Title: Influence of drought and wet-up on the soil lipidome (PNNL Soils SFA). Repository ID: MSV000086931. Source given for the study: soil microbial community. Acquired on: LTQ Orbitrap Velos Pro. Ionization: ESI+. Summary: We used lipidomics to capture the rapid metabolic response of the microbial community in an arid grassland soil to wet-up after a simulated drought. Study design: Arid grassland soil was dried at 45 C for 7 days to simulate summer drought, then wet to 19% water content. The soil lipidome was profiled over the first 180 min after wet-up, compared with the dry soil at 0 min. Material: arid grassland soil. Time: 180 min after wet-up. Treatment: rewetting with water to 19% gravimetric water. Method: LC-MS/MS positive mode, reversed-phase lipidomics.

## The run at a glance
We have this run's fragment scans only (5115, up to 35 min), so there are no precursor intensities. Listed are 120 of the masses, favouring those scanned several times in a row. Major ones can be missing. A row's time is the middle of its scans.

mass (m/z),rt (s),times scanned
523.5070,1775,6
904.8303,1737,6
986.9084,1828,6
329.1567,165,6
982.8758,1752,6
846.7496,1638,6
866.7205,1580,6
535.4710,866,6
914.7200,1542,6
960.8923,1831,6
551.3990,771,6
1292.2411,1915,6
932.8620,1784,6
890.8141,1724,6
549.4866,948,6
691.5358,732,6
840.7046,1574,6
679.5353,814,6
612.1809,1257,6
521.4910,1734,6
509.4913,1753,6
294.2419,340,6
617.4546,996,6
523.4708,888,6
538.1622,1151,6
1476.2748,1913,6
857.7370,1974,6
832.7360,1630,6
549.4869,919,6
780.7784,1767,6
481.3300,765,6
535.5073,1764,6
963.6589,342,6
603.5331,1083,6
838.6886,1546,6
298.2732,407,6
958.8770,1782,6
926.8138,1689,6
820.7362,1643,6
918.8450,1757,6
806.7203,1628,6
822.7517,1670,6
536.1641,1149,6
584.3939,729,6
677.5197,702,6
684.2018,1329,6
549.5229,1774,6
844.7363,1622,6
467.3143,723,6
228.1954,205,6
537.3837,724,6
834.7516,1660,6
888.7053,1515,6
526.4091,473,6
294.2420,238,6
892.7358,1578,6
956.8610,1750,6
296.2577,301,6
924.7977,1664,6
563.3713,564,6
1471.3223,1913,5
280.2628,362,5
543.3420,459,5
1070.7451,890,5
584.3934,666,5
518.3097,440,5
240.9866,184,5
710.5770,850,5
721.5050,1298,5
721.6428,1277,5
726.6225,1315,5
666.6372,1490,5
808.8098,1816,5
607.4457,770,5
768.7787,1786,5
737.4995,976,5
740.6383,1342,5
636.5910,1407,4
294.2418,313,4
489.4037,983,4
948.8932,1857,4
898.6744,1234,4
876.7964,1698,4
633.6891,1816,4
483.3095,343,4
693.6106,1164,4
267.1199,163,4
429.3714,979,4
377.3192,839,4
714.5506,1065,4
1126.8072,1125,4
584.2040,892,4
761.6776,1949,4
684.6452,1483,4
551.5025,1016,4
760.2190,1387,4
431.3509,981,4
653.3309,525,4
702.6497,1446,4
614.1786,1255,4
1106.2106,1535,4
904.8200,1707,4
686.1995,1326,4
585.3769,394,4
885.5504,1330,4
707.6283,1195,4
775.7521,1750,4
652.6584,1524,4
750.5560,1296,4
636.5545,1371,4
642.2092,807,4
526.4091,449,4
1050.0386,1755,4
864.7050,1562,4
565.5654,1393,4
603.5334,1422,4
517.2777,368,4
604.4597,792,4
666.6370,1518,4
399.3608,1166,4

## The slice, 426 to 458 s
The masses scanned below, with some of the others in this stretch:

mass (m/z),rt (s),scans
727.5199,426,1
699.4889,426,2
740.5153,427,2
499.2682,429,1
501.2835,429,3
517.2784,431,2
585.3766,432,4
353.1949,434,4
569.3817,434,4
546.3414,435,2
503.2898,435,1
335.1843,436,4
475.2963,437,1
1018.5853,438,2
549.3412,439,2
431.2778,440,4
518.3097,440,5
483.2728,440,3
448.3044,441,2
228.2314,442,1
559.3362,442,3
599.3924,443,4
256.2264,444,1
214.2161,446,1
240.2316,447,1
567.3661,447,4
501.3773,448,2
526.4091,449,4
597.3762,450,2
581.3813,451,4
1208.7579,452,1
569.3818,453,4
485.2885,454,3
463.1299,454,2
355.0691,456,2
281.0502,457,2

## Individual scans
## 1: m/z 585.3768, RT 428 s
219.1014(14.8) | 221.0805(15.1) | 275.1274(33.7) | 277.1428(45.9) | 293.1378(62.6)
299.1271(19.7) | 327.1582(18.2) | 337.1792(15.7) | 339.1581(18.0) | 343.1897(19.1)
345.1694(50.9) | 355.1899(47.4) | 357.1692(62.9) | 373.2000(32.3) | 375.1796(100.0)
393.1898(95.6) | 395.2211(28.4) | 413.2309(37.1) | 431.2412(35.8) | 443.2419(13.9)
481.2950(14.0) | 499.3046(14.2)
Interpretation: Likely formula C35H52O7 ([M+H]+, ion C35H53O7+). Confidence 0.92.
Assigned peaks:
- 219.1014 = C13H15O3+
- 221.0805 = C12H13O4+
- 275.1274 = C16H19O4+
- 277.1428 = C16H21O4+
- 293.1378 = C16H21O5+
- 299.1271 = C18H19O4+
- 327.1582 = C20H23O4+
- 337.1792 = C22H25O3+
- 339.1581 = C21H23O4+
- 343.1897 = C21H27O4+
- 345.1694 = C20H25O5+
- 355.1899 = C22H27O4+
- 357.1692 = C21H25O5+
- 373.2000 = C22H29O5+
- 375.1796 = C21H27O6+
- 393.1898 = C21H29O7+
- 395.2211 = C25H31O4+
- 413.2309 = C25H33O5+
- 431.2412 = C25H35O6+
- 443.2419 = C26H35O6+
- 481.2950 = C30H41O5+
- 499.3046 = C30H43O6+ loss of C5H10O

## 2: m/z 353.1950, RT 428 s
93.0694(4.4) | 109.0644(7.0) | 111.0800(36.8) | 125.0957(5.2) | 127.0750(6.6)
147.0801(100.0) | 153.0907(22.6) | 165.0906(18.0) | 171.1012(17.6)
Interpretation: The ion is C19H29O6+. Confidence 0.97.
Assigned peaks:
- 93.0694 = C7H9+
- 109.0644 = C7H9O+
- 111.0800 = C7H11O+
- 125.0957 = C8H13O+
- 127.0750 = C7H11O2+
- 147.0801 = C10H11O+
- 153.0907 = C9H13O2+
- 165.0906 = C10H13O2+
- 171.1012 = C9H15O3+

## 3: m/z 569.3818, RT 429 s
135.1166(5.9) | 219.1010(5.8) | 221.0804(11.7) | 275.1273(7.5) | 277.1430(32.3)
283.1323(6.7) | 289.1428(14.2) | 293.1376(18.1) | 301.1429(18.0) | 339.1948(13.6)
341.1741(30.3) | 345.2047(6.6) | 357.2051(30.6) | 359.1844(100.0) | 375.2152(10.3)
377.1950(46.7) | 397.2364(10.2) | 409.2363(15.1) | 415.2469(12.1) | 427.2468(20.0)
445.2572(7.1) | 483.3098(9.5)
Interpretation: Likely formula C35H52O6 ([M+H]+, ion C35H53O6+). Confidence 0.92.
Assigned peaks:
- 135.1166 = C10H15+
- 219.1010 = C13H15O3+
- 221.0804 = C12H13O4+
- 275.1273 = C16H19O4+
- 277.1430 = C16H21O4+
- 283.1323 = C18H19O3+
- 289.1428 = C17H21O4+
- 293.1376 = C16H21O5+
- 301.1429 = C18H21O4+
- 339.1948 = C22H27O3+
- 341.1741 = C21H25O4+
- 345.2047 = C21H29O4+
- 357.2051 = C22H29O4+
- 359.1844 = C21H27O5+
- 375.2152 = C22H31O5+
- 377.1950 = C21H29O6+
- 397.2364 = C25H33O4+
- 409.2363 = C26H33O4+
- 415.2469 = C25H35O5+
- 427.2468 = C26H35O5+
- 445.2572 = C26H37O6+
- 483.3098 = C30H43O5+ loss of C5H10O

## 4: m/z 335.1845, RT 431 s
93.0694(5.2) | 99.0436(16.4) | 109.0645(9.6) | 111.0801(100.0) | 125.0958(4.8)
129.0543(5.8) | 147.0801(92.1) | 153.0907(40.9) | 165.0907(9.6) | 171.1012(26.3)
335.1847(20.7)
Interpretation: Best ion formula, uncertain: C19H27O5+. Confidence 0.52.
Assigned peaks:
- 93.0694 = C7H9+
- 99.0436 = C5H7O2+
- 109.0645 = C7H9O+
- 111.0801 = C7H11O+
- 125.0958 = C8H13O+
- 129.0543 = C6H9O3+
- 147.0801 = C10H11O+
- 153.0907 = C9H13O2+
- 165.0907 = C10H13O2+
- 171.1012 = C9H15O3+
- 335.1847 = C19H27O5+ (precursor)

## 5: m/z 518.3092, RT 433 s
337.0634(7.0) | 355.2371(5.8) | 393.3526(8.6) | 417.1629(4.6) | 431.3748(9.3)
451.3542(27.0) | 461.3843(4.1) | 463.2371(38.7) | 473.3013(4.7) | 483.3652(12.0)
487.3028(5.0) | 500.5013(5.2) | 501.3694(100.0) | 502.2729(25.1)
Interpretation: Best ion formula, uncertain: C29H44NO7+. This ion alone may not settle the call. Much of the strong signal is not assigned to this ion.

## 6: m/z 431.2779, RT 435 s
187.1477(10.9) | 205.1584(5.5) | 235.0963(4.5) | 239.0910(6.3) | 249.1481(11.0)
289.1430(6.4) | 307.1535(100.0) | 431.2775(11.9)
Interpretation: The ion is C26H39O5+. Confidence 0.99.
Assigned peaks:
- 187.1477 = C14H19+
- 205.1584 = C14H21O+
- 235.0963 = C13H15O4+
- 239.0910 = C12H15O5+
- 249.1481 = C15H21O3+
- 289.1430 = C17H21O4+
- 307.1535 = C17H23O5+
- 431.2775 = C26H39O5+ (precursor)

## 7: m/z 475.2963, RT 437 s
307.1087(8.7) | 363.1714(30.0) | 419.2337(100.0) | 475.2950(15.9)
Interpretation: Best ion formula, uncertain: C28H44O4P+. Confidence 0.59.
Assigned peaks:
- 307.1087 = C16H20O4P+
- 363.1714 = C20H28O4P+
- 419.2337 = C24H36O4P+ loss of C4H8
- 475.2950 = C28H44O4P+ (precursor)
Structure candidates for C28H43O4P [M+H]+, most likely first:
- bis(2,4-ditert-butylphenyl) hydrogen phosphate, CC(C)(C)c1ccc(OP(=O)(O)Oc2ccc(C(C)(C)C)cc2C(C)(C)C)c(C(C)(C)C)c1, p=0.35
- not listed, p=0.65

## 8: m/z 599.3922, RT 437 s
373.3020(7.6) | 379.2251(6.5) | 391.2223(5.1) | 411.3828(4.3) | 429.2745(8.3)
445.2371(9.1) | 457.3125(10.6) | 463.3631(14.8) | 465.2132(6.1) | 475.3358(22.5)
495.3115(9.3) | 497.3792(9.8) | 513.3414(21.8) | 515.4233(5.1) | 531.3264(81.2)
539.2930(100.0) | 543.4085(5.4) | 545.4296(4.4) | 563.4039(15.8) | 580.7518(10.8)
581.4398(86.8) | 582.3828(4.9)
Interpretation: Best ion formula, uncertain: C36H55O7+. This scan alone may not settle the call. Much of the strong signal is not assigned to this ion.

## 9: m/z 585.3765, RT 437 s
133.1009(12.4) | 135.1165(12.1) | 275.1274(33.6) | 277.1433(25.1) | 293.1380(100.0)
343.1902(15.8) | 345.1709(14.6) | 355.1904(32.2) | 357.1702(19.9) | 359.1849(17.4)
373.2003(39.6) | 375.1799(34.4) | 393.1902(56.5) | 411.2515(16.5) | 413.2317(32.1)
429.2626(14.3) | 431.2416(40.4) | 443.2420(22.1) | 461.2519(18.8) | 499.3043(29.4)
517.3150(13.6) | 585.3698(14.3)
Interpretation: Likely formula C35H52O7 ([M+H]+, ion C35H53O7+). Confidence 0.93.
Assigned peaks:
- 133.1009 = C10H13+
- 135.1165 = C10H15+
- 275.1274 = C16H19O4+
- 277.1433 = C16H21O4+
- 293.1380 = C16H21O5+
- 343.1902 = C21H27O4+
- 355.1904 = C22H27O4+
- 357.1702 = C21H25O5+
- 359.1849 = C21H27O5+
- 373.2003 = C22H29O5+
- 375.1799 = C21H27O6+
- 393.1902 = C21H29O7+
- 411.2515 = C26H35O4+
- 413.2317 = C25H33O5+
- 429.2626 = C26H37O5+
- 431.2416 = C25H35O6+
- 443.2420 = C26H35O6+
- 461.2519 = C26H37O7+
- 499.3043 = C30H43O6+ loss of C5H10O
- 517.3150 = C30H45O7+ loss of C5H8
- 585.3698 = C35H53O7+ (precursor)

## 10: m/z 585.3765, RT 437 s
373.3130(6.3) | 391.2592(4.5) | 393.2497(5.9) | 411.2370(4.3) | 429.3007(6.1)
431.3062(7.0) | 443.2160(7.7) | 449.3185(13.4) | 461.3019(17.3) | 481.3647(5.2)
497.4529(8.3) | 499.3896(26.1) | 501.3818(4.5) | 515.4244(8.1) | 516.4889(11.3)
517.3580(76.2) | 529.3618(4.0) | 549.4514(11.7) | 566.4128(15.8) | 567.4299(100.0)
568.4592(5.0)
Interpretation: The ion is C35H53O7+. This scan alone may not settle the call. Much of the strong signal is not assigned to this ion.

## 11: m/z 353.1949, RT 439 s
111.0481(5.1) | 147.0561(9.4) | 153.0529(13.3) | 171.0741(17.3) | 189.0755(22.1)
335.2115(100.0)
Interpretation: The ion is C19H29O6+. This scan alone may not settle the call. Much of the strong signal is not assigned to this ion.

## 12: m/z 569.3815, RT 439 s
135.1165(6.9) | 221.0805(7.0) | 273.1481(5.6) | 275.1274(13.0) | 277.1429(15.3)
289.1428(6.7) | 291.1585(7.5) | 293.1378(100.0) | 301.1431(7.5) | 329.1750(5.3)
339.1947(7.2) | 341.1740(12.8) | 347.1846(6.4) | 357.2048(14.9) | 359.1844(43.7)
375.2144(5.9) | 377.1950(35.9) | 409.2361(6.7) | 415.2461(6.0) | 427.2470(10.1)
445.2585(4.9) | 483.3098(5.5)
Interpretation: Likely formula C35H52O6 ([M+H]+, ion C35H53O6+). Confidence 0.95.
Assigned peaks:
- 135.1165 = C10H15+
- 221.0805 = C12H13O4+
- 273.1481 = C17H21O3+
- 275.1274 = C16H19O4+
- 277.1429 = C16H21O4+
- 289.1428 = C17H21O4+
- 291.1585 = C17H23O4+
- 293.1378 = C16H21O5+
- 301.1431 = C18H21O4+
- 329.1750 = C20H25O4+
- 339.1947 = C22H27O3+
- 341.1740 = C21H25O4+
- 347.1846 = C20H27O5+
- 357.2048 = C22H29O4+
- 359.1844 = C21H27O5+
- 375.2144 = C22H31O5+
- 377.1950 = C21H29O6+
- 409.2361 = C26H33O4+
- 415.2461 = C25H35O5+
- 427.2470 = C26H35O5+
- 445.2585 = C26H37O6+
- 483.3098 = C30H43O5+ loss of C5H10O

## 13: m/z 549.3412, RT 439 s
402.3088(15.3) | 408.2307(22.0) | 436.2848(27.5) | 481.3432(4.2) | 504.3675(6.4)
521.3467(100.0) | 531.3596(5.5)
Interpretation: Likely formula C32H44N4O4 ([M+H]+, ion C32H45N4O4+). Confidence 0.87. Class: Carboxylic acids and derivatives. This scan alone may not settle the call.
Assigned peaks:
- 402.3088 = C24H40N3O2+
- 408.2307 = C29H30NO+
- 436.2848 = C28H38NO3+
- 521.3467 = C31H45N4O3+ loss of CO

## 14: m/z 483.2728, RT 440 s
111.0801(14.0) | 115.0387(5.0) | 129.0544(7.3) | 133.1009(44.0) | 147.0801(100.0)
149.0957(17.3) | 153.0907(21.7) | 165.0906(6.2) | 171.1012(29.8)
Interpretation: Best ion formula, uncertain: C29H39O6+. Confidence 0.56.
Assigned peaks:
- 111.0801 = C7H11O+
- 115.0387 = C5H7O3+
- 129.0544 = C6H9O3+
- 133.1009 = C10H13+
- 147.0801 = C10H11O+
- 149.0957 = C10H13O+
- 153.0907 = C9H13O2+
- 165.0906 = C10H13O2+
- 171.1012 = C9H15O3+
Structure candidates for C29H38O6 [M+H]+, most likely first:
- C=CCC1OC(c2ccc(CCC)cc2)OC2C(C(O)CO)OC(c3ccc(CCC)cc3)OC12, p=0.11
- not listed, p=0.89

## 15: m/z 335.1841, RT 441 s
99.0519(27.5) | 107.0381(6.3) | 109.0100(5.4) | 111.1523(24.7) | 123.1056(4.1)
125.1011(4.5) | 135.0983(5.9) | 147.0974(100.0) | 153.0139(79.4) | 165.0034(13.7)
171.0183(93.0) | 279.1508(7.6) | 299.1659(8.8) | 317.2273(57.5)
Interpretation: Best ion formula, uncertain: C19H27O5+. This ion alone may not settle the call. Much of the strong signal is not assigned to this ion.

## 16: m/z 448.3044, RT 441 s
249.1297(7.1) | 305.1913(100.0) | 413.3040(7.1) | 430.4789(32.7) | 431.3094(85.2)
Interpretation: The ion is C26H42NO5+. This scan alone may not settle the call. Much of the strong signal is not assigned to this ion.

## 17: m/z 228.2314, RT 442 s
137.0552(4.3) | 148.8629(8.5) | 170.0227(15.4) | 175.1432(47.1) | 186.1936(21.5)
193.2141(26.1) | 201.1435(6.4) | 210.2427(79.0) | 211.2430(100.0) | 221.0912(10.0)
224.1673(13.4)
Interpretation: Best ion formula, uncertain: C14H30NO+. This scan alone may not settle the call. Much of the strong signal is not assigned to this ion.

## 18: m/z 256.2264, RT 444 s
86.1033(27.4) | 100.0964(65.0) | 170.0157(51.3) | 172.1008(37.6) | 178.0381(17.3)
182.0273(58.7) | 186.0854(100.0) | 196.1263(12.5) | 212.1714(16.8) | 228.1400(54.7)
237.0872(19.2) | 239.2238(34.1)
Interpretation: Best ion formula, uncertain: C15H30NO2+. Much of the strong signal is not assigned to this ion.

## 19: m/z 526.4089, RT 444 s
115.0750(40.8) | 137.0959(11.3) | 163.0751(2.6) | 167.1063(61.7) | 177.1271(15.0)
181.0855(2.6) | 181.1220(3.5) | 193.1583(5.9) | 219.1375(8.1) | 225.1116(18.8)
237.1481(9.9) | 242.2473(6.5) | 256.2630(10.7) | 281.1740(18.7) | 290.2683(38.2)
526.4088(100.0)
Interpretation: Best ion formula, uncertain: C30H56NO6+. Confidence 0.85.
Assigned peaks:
- 115.0750 = C6H11O2+
- 137.0959 = C9H13O+
- 163.0751 = C10H11O2+
- 167.1063 = C10H15O2+
- 177.1271 = C12H17O+
- 181.0855 = C10H13O3+
- 181.1220 = C11H17O2+
- 193.1583 = C13H21O+
- 219.1375 = C14H19O2+
- 225.1116 = C12H17O4+
- 237.1481 = C14H21O3+
- 242.2473 = C15H32NO+
- 256.2630 = C16H34NO+
- 281.1740 = C16H25O4+
- 290.2683 = C16H36NO3+
- 526.4088 = C30H56NO6+ (precursor)

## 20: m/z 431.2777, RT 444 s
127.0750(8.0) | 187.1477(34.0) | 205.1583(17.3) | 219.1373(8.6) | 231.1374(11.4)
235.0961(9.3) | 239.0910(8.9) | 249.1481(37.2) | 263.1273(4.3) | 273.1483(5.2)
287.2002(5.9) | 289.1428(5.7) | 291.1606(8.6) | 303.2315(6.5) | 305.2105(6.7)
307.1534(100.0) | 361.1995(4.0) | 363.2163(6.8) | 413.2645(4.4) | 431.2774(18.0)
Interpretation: The ion is C26H39O5+. Confidence 0.99.
Assigned peaks:
- 127.0750 = C7H11O2+
- 187.1477 = C14H19+
- 205.1583 = C14H21O+
- 219.1373 = C14H19O2+
- 231.1374 = C15H19O2+
- 235.0961 = C13H15O4+
- 239.0910 = C12H15O5+
- 249.1481 = C15H21O3+
- 263.1273 = C15H19O4+
- 273.1483 = C17H21O3+
- 287.2002 = C19H27O2+
- 289.1428 = C17H21O4+
- 303.2315 = C20H31O2+
- 305.2105 = C19H29O3+
- 307.1534 = C17H23O5+
- 361.1995 = C21H29O5+ loss of C5H10
- 363.2163 = C21H31O5+ loss of C5H8
- 431.2774 = C26H39O5+ (precursor)

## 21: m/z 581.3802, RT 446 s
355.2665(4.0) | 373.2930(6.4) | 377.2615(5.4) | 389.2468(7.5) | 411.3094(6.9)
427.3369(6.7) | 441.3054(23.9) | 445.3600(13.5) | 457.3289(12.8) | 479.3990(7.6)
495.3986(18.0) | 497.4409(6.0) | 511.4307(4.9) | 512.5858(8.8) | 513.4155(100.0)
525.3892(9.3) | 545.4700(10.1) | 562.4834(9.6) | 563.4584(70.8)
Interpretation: Best ion formula, uncertain: C36H53O6+. This scan alone may not settle the call. Much of the strong signal is not assigned to this ion.

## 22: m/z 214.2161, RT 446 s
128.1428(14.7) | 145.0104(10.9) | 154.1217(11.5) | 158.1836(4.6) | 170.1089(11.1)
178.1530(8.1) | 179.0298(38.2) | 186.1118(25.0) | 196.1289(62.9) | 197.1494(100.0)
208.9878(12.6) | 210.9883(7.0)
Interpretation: Best ion formula, uncertain: C13H28NO+. This scan alone may not settle the call. Much of the strong signal is not assigned to this ion.

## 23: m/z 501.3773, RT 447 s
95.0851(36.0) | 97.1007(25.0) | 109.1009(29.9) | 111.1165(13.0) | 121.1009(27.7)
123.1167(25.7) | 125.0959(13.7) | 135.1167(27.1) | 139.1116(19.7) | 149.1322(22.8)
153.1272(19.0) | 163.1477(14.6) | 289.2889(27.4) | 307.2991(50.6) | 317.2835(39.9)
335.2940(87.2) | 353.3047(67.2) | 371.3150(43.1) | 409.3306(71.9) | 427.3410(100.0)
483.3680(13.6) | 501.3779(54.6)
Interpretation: C28H53O7+ fits the precursor's mass; [M+H]+ of C28H52O7. Structure not assigned.
Assigned peaks:
- 95.0851 = C7H11+
- 97.1007 = C7H13+
- 109.1009 = C8H13+
- 111.1165 = C8H15+
- 121.1009 = C9H13+
- 123.1167 = C9H15+
- 125.0959 = C8H13O+
- 135.1167 = C10H15+
- 139.1116 = C9H15O+
- 149.1322 = C11H17+
- 153.1272 = C10H17O+
- 163.1477 = C12H19+
- 289.2889 = C21H37+
- 307.2991 = C21H39O+
- 335.2940 = C22H39O2+
- 353.3047 = C22H41O3+
- 371.3150 = C22H43O4+
- 409.3306 = C25H45O4+ loss of C3H8O3
- 427.3410 = C25H47O5+ loss of C3H6O2
- 483.3680 = C28H51O6+ loss of H2O
- 501.3779 = C28H53O7+ (precursor)

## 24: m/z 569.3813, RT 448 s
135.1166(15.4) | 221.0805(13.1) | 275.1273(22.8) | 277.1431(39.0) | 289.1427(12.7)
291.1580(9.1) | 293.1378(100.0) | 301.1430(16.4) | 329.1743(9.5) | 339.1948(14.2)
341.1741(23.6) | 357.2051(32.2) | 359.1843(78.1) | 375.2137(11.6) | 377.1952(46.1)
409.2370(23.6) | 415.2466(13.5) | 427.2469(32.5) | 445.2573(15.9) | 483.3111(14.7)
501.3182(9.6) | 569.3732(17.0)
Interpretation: Likely formula C35H52O6 ([M+H]+, ion C35H53O6+). Confidence 0.95.
Assigned peaks:
- 135.1166 = C10H15+
- 221.0805 = C12H13O4+
- 275.1273 = C16H19O4+
- 277.1431 = C16H21O4+
- 289.1427 = C17H21O4+
- 291.1580 = C17H23O4+
- 293.1378 = C16H21O5+
- 301.1430 = C18H21O4+
- 329.1743 = C20H25O4+
- 339.1948 = C22H27O3+
- 341.1741 = C21H25O4+
- 357.2051 = C22H29O4+
- 359.1843 = C21H27O5+
- 377.1952 = C21H29O6+
- 409.2370 = C26H33O4+
- 415.2466 = C25H35O5+
- 427.2469 = C26H35O5+
- 445.2573 = C26H37O6+
- 483.3111 = C30H43O5+ loss of C5H10O
- 501.3182 = C30H45O6+ loss of C5H8

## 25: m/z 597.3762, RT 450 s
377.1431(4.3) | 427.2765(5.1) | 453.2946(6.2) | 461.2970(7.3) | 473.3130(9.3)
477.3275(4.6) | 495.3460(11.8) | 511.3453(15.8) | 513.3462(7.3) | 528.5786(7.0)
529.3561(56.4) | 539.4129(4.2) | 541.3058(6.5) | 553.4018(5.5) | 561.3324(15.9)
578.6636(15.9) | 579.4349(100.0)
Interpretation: The ion is C36H53O7+. This scan alone may not settle the call. Much of the strong signal is not assigned to this ion.

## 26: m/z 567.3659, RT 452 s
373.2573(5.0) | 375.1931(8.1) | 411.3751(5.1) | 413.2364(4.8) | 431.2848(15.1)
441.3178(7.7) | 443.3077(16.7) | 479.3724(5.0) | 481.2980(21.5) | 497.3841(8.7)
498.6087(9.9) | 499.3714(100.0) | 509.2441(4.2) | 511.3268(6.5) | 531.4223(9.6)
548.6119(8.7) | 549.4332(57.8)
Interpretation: The ion is C35H51O6+. This scan alone may not settle the call. Much of the strong signal is not assigned to this ion.

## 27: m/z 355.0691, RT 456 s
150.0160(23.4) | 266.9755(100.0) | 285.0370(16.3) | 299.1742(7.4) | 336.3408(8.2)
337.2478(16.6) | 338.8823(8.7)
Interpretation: Likely siloxane background ion. This scan alone may not settle the call. Confidence 0.93.

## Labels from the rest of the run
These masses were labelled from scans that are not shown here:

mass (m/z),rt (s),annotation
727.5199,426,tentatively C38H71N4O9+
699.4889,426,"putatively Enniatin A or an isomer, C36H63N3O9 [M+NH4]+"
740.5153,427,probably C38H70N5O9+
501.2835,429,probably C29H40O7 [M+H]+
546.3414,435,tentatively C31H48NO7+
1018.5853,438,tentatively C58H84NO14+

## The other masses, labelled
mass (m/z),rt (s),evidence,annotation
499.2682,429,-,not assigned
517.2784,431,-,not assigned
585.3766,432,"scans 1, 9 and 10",probably C35H52O7 [M+H]+
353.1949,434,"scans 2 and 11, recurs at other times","C19H29O6+ (perhaps background, or a peak's tail)"
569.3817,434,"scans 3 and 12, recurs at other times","probably C35H52O6 [M+H]+ (perhaps background, or a peak's tail)"
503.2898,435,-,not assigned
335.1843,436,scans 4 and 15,tentatively C19H27O5+
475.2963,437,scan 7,tentatively C28H44O4P+
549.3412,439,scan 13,probably C32H44N4O4 [M+H]+
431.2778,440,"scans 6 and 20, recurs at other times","C26H39O5+ (perhaps background, or a peak's tail)"
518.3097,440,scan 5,tentatively C29H44NO7+ (the spectrum may be mixed)
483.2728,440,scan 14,tentatively C29H39O6+
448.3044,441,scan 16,probably C26H42NO5+ (the spectrum may be mixed)
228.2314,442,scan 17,tentatively C14H30NO+ (the spectrum may be mixed)
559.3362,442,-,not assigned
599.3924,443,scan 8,tentatively C36H55O7+ (the spectrum may be mixed)
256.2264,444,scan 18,tentatively C15H30NO2+ (the spectrum may be mixed)
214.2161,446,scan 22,tentatively C13H28NO+ (the spectrum may be mixed)
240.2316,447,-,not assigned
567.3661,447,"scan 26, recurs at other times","probably C35H51O6+ (the spectrum may be mixed) (perhaps background, or a peak's tail)"
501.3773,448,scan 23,probably C28H52O7 [M+H]+
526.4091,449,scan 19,tentatively C30H56NO6+
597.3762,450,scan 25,probably C36H53O7+ (the spectrum may be mixed)
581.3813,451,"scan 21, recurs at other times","tentatively C36H53O6+ (the spectrum may be mixed) (perhaps background, or a peak's tail)"
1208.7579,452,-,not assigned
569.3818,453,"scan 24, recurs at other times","probably C35H52O6 [M+H]+ (perhaps background, or a peak's tail)"
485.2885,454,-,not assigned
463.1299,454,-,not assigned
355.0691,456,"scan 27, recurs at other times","probably a siloxane background ion (perhaps background, or a peak's tail)"
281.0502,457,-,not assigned